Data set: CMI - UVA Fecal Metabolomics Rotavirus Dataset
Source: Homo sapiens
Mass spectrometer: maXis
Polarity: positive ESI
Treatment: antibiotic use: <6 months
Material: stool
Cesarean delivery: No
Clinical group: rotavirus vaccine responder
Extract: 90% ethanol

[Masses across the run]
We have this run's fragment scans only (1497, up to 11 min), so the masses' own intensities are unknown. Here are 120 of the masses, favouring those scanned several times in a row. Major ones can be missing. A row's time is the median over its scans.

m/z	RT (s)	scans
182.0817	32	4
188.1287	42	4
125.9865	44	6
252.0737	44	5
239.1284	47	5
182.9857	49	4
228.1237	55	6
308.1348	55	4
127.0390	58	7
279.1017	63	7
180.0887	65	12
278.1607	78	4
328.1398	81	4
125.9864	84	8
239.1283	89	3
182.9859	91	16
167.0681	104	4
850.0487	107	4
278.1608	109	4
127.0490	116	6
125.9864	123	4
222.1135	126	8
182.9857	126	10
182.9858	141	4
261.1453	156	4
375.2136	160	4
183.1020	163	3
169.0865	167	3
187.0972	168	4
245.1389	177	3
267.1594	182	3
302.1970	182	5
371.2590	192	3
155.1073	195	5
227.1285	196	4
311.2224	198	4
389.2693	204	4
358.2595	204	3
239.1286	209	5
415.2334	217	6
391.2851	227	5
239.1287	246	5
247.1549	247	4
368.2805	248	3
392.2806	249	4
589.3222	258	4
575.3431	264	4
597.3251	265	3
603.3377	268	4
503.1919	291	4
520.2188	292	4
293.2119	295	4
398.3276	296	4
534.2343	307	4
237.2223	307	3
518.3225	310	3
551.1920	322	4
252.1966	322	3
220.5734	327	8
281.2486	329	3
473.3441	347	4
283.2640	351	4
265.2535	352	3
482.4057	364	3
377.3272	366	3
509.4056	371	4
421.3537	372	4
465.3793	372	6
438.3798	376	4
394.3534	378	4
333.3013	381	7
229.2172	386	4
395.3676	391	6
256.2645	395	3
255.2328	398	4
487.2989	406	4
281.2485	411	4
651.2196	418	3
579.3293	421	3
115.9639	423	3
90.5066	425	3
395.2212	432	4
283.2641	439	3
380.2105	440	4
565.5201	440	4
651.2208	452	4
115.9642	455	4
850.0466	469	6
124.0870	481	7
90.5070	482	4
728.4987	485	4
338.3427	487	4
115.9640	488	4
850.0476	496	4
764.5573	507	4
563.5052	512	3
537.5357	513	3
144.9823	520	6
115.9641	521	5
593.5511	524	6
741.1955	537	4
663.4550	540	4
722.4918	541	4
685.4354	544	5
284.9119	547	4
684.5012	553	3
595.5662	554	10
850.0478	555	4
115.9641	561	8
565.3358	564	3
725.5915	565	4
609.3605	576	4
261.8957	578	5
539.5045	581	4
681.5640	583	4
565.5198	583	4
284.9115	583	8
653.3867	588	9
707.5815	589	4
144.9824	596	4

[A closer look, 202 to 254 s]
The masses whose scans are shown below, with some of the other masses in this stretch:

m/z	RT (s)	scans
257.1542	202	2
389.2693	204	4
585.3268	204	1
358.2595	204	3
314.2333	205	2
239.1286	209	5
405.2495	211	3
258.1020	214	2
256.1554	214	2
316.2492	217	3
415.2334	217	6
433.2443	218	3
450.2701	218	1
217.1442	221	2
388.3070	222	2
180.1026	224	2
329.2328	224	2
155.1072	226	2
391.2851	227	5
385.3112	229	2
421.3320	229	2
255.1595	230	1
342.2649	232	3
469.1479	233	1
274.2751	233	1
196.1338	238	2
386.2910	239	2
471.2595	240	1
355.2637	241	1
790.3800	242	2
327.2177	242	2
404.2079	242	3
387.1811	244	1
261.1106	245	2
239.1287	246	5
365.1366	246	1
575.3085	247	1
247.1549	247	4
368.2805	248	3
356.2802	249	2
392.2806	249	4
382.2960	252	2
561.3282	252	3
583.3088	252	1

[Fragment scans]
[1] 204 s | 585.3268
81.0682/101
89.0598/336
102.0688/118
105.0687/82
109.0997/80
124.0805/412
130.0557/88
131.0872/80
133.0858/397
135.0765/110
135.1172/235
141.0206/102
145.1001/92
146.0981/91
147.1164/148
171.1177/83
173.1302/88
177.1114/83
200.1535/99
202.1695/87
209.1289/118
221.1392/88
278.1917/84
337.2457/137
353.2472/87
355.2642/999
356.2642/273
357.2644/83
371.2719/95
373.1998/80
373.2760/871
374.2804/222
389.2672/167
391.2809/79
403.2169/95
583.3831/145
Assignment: Ion formula probably C30H49O11+. This scan alone may not settle the call.

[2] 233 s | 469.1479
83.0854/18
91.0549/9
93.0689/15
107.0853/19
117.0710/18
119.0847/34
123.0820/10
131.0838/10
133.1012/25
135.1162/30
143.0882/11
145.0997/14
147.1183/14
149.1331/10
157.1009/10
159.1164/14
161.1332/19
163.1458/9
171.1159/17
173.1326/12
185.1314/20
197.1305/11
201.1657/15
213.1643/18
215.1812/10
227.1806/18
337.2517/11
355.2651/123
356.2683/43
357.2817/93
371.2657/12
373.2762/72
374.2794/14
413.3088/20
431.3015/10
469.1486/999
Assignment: Ion formula probably C23H26NaO9+. Another ion of the same compound would help confirm this.

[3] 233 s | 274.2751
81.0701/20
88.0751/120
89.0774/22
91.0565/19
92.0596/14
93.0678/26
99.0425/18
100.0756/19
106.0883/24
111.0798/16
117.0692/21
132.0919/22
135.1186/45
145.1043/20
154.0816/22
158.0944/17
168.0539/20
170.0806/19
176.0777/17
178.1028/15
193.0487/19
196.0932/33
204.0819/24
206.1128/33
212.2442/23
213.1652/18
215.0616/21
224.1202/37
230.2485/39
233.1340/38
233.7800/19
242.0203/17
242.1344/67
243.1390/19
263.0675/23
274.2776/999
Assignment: Unknown.

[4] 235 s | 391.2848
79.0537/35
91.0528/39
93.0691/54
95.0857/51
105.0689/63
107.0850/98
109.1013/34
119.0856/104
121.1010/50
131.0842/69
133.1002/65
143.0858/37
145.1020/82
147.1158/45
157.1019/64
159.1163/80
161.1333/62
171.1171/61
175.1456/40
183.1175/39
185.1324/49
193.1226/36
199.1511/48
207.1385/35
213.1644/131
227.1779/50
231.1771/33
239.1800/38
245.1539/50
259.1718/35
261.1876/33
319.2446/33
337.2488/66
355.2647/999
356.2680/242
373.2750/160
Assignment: Composition C24H39O4+; not identified further.

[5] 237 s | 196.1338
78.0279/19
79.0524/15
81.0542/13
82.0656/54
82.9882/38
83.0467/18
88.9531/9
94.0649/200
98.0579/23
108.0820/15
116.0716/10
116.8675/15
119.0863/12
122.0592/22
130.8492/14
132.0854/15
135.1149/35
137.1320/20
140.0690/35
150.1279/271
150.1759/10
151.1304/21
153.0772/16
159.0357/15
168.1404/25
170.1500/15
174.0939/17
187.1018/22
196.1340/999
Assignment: Composition C11H18NO2+; not identified further. This scan alone may not settle the call. Estimated probability 0.97.
Peak assignments:
- 82.0656 C5H8N+ (C6H10O2 lost)
- 94.0649 C6H8N+ (C5H10O2 lost)
- 119.0863 C9H11+ (C2H7NO2 lost)
- 122.0592 C7H8NO+ (C4H10O lost)
- 137.1320 C10H17+ (CHNO2 lost)
- 150.1279 C10H16N+ (CH2O2 lost)
- 196.1340 precursor

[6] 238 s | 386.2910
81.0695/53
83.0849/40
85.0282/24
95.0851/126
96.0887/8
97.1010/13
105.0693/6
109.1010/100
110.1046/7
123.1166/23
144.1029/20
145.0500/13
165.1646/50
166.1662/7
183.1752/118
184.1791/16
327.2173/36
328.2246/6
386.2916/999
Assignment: C21H40NO5+; most likely C21H39NO5 as [M+H]+. No structure assigned. Estimated probability 0.85.
Peak assignments:
- 81.0695 C6H9+
- 83.0849 C6H11+
- 85.0282 C4H5O2+
- 95.0851 C7H11+
- 97.1010 C7H13+
- 105.0693 C8H9+
- 109.1010 C8H13+
- 123.1166 C9H15+
- 144.1029 C7H14NO2+
- 145.0500 C6H9O4+
- 165.1646 C12H21+
- 183.1752 C12H23O+
- 327.2173 C18H31O5+ (C3H9N lost)
- 386.2916 precursor

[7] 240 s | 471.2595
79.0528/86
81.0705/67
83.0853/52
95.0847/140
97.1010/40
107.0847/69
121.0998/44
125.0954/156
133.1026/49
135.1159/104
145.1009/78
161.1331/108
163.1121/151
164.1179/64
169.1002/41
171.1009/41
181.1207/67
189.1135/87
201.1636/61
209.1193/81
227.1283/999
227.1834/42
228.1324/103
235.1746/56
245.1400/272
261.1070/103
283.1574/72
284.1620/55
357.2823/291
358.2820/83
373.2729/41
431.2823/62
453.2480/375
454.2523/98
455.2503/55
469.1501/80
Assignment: Ion formula probably C24H39O9+. This scan alone may not settle the call. Estimated probability 0.78.
Peak assignments:
- 81.0705 C6H9+
- 83.0853 C6H11+
- 95.0847 C7H11+
- 107.0847 C8H11+
- 125.0954 C8H13O+
- 145.1009 C11H13+
- 161.1331 C12H17+
- 163.1121 C11H15O+
- 171.1009 C9H15O3+
- 201.1636 C15H21+
- 227.1283 C12H19O4+
- 453.2480 C24H37O8+ (H2O lost)

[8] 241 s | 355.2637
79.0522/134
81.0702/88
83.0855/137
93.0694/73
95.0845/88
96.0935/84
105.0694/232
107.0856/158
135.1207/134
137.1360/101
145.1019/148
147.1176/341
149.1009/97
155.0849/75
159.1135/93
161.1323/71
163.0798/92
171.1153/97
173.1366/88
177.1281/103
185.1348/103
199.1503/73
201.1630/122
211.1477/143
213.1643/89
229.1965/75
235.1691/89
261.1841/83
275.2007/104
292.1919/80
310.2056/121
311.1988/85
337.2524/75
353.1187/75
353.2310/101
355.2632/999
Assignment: Ion formula probably C24H35O2+. Estimated probability 0.87.
Peak assignments:
- 81.0702 C6H9+
- 83.0855 C6H11+
- 93.0694 C7H9+
- 105.0694 C8H9+
- 107.0856 C8H11+
- 145.1019 C11H13+
- 147.1176 C11H15+
- 155.0849 C12H11+
- 161.1323 C12H17+ (C12H18O2 lost)
- 177.1281 C12H17O+ (C12H18O lost)
- 201.1630 C15H21+ (C9H14O2 lost)
- 211.1477 C16H19+ (C8H16O2 lost)
- 213.1643 C16H21+ (C8H14O2 lost)
- 235.1691 C15H23O2+ (C9H12 lost)
- 261.1841 C17H25O2+ (C7H10 lost)
- 275.2007 C18H27O2+ (C6H8 lost)
- 337.2524 C24H33O+ (H2O lost)
- 355.2632 precursor

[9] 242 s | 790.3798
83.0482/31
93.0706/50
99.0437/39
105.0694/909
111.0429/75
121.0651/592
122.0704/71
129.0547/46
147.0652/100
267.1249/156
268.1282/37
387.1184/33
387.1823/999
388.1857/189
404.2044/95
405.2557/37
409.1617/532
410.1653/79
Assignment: Fragments with one fitting formula: 147.0652 C6H11O4+, 121.0651 C8H9O+, 105.0694 C8H9+.

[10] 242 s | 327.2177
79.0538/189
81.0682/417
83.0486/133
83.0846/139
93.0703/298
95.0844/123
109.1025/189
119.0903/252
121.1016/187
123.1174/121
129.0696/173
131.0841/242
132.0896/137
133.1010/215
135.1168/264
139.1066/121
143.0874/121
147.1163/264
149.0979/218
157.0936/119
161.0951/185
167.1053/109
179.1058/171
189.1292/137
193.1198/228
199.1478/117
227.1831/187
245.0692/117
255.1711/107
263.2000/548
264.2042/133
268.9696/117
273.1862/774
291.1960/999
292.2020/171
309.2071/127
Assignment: C18H31O5+; most likely C18H30O5 as [M+H]+. No structure assigned.

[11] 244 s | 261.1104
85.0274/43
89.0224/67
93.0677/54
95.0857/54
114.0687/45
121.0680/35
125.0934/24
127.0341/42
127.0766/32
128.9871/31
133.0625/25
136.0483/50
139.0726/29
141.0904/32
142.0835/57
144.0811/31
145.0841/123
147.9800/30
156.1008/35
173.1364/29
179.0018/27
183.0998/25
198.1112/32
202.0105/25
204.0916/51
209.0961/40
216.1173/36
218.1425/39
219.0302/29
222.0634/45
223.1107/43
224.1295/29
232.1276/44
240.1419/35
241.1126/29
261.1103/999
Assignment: Ion formula probably C13H18NaO4+. This scan alone may not settle the call.

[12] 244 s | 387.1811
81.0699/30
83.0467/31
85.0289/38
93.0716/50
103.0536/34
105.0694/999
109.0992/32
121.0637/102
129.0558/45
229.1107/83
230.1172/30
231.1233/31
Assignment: C22H27O6+; most likely C22H26O6 as [M+H]+. No structure assigned. This scan alone may not settle the call. Estimated probability 0.77.
Peak assignments:
- 105.0694 C8H9+
Chance of each structure for C22H26O6 [M+H]+:
- Cc1ccc(C2OC3COC(c4ccc(C)cc4)OC3C(C(O)CO)O2)cc1 (28%)
- Cc1cccc(C2OC3COC(c4cccc(C)c4)OC3C(C(O)CO)O2)c1 (7%)
- Cc1ccc(C2OC3COC(c4ccccc4C)OC3C(C(O)CO)O2)cc1 (4%)
- Cc1ccccc1C1OC2COC(c3ccccc3C)OC2C(C(O)CO)O1 (3%)
- none of these (58%)

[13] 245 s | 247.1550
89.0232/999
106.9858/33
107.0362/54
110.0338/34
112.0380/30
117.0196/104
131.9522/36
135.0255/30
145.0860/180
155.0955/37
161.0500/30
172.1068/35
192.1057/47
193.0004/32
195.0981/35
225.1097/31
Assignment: C12H23O5+; most likely C12H22O5 as [M+H]+. No structure assigned. This scan alone may not settle the call. Estimated probability 0.92.
Peak assignments:
- 89.0232 C3H5O3+ (C9H18O2 lost)
- 145.0860 C7H13O3+ (C5H10O2 lost)
Chance of each structure for C12H22O5 [M+H]+:
- dibutyl (s)-malate, CCCCOC(=O)CC(O)C(=O)OCCCC (17%)
- butyl 2-(2-butoxy-2-oxoethoxy)acetate, CCCCOC(=O)COCC(=O)OCCCC (5%)
- none of these (78%)

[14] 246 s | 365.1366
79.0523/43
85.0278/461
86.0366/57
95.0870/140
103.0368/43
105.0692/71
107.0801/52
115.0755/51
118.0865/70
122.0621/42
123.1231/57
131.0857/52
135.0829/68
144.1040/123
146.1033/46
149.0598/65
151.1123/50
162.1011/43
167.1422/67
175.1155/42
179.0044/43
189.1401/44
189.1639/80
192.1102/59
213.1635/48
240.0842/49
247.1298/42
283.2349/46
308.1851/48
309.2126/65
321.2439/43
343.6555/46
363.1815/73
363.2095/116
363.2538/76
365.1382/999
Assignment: Ion formula probably C20H22NaO5+.

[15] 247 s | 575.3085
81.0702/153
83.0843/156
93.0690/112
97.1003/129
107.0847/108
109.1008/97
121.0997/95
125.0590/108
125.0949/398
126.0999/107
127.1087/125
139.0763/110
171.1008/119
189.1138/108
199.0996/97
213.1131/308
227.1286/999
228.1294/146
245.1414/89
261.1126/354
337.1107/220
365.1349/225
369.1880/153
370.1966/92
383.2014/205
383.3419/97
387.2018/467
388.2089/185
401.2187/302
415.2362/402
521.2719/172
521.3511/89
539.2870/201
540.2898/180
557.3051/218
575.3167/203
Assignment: Ion formula probably C28H47O12+.
Peak assignments:
- 81.0702 C6H9+
- 93.0690 C7H9+
- 97.1003 C7H13+
- 107.0847 C8H11+
- 109.1008 C8H13+
- 125.0590 C7H9O2+
- 139.0763 C8H11O2+
- 171.1008 C9H15O3+
- 213.1131 C11H17O4+
- 227.1286 C12H19O4+
- 261.1126 C15H17O4+
- 387.2018 C19H31O8+ (C9H16O4 lost)
- 388.2089 C19H32O8+•
- 539.2870 C28H43O10+ (2 H2O lost)

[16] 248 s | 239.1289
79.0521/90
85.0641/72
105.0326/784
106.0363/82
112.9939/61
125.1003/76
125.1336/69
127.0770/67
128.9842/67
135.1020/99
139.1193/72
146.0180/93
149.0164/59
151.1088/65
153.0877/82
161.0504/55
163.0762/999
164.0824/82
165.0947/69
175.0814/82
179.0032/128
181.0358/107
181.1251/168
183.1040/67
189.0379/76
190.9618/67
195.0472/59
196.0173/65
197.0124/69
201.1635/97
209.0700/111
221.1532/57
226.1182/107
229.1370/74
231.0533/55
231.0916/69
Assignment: C13H19O4+; most likely C13H18O4 as [M+H]+. No structure assigned. This scan alone may not settle the call. Estimated probability 0.82.
Peak assignments:
- 85.0641 C5H9O+ (C8H10O3 lost)
- 105.0326 C7H5O+ (C6H14O3 lost)
- 135.1020 C6H15O3+ (C7H4O lost)
- 163.0762 C10H11O2+ (C3H8O2 lost)
Chance of each structure for C13H18O4 [M+H]+:
- 1-(2-hydroxypropoxy)propan-2-yl benzoate, CC(O)COCC(C)OC(=O)c1ccccc1 (13%)
- 1-(1-hydroxypropan-2-yloxy)propan-2-yl benzoate, CC(CO)OCC(C)OC(=O)c1ccccc1 (3%)
- none of these (84%)

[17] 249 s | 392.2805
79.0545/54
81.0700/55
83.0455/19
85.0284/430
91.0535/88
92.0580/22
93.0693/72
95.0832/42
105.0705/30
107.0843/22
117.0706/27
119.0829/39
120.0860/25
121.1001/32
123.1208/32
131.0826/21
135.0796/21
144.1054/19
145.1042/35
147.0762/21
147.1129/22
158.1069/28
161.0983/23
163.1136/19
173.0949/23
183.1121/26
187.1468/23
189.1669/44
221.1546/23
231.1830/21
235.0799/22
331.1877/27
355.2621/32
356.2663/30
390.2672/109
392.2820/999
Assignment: Composition C23H38NO4+; not identified further. This scan alone may not settle the call. Estimated probability 0.97.
Peak assignments:
- 79.0545 C6H7+
- 81.0700 C6H9+
- 85.0284 C4H5O2+
- 91.0535 C7H7+
- 93.0693 C7H9+
- 105.0705 C8H9+
- 117.0706 C9H9+
- 135.0796 C9H11O+
- 221.1546 C14H21O2+ (C9H17NO2 lost)
- 392.2820 precursor

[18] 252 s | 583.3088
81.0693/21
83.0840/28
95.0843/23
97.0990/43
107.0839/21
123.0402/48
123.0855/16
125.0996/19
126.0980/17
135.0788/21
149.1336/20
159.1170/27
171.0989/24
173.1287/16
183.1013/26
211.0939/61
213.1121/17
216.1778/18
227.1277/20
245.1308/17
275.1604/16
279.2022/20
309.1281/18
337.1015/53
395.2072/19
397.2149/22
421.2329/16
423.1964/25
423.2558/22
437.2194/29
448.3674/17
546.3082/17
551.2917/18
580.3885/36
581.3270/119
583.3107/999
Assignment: Ion formula probably C28H48NaO11+. Another ion of the same compound would help confirm this.

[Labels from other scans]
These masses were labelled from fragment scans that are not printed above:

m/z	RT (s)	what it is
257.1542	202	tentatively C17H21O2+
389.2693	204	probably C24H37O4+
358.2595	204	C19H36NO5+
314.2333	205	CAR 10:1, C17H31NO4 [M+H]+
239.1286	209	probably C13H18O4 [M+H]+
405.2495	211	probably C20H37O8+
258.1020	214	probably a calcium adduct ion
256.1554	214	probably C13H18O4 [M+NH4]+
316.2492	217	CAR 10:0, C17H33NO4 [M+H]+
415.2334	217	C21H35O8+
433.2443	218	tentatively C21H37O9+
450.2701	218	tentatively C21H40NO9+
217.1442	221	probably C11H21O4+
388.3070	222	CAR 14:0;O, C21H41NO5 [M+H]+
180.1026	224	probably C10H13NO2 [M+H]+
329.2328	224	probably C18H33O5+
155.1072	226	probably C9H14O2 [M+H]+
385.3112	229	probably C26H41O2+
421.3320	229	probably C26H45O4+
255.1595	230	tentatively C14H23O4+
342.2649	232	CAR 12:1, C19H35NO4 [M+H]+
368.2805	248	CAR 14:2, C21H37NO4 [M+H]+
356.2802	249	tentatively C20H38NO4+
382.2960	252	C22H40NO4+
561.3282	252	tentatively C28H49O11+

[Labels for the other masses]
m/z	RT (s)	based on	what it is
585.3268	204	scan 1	tentatively C30H49O11+
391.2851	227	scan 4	probably C24H39O4+
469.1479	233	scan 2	tentatively C23H26NaO9+
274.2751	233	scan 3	unknown
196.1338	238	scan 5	probably C11H18NO2+
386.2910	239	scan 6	probably C21H39NO5 [M+H]+
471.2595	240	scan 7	tentatively C24H39O9+
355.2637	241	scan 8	tentatively C24H35O2+
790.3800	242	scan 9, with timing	probably [2M+NH4]+ of the molecule that gives 387.1811 (C22H26O6)
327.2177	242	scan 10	probably C18H30O5 [M+H]+
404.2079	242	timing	probably [M+NH4]+ of the molecule that gives 387.1811 (C22H26O6)
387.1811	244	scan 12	probably C22H26O6 [M+H]+
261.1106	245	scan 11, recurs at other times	tentatively C13H18NaO4+ (perhaps background, or a peak's tail)
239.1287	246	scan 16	probably C13H18O4 [M+H]+
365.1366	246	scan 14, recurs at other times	tentatively C20H22NaO5+ (perhaps background, or a peak's tail)
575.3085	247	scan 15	tentatively C28H47O12+
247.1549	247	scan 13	probably C12H22O5 [M+H]+
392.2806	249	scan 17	probably C23H38NO4+
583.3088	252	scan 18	tentatively C28H48NaO11+

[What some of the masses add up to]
- At 244 s, 3 masses probably come from one molecule, C22H26O6: 387.1811 [M+H]+, 404.2079 [M+NH4]+ and 790.3800 [2M+NH4]+.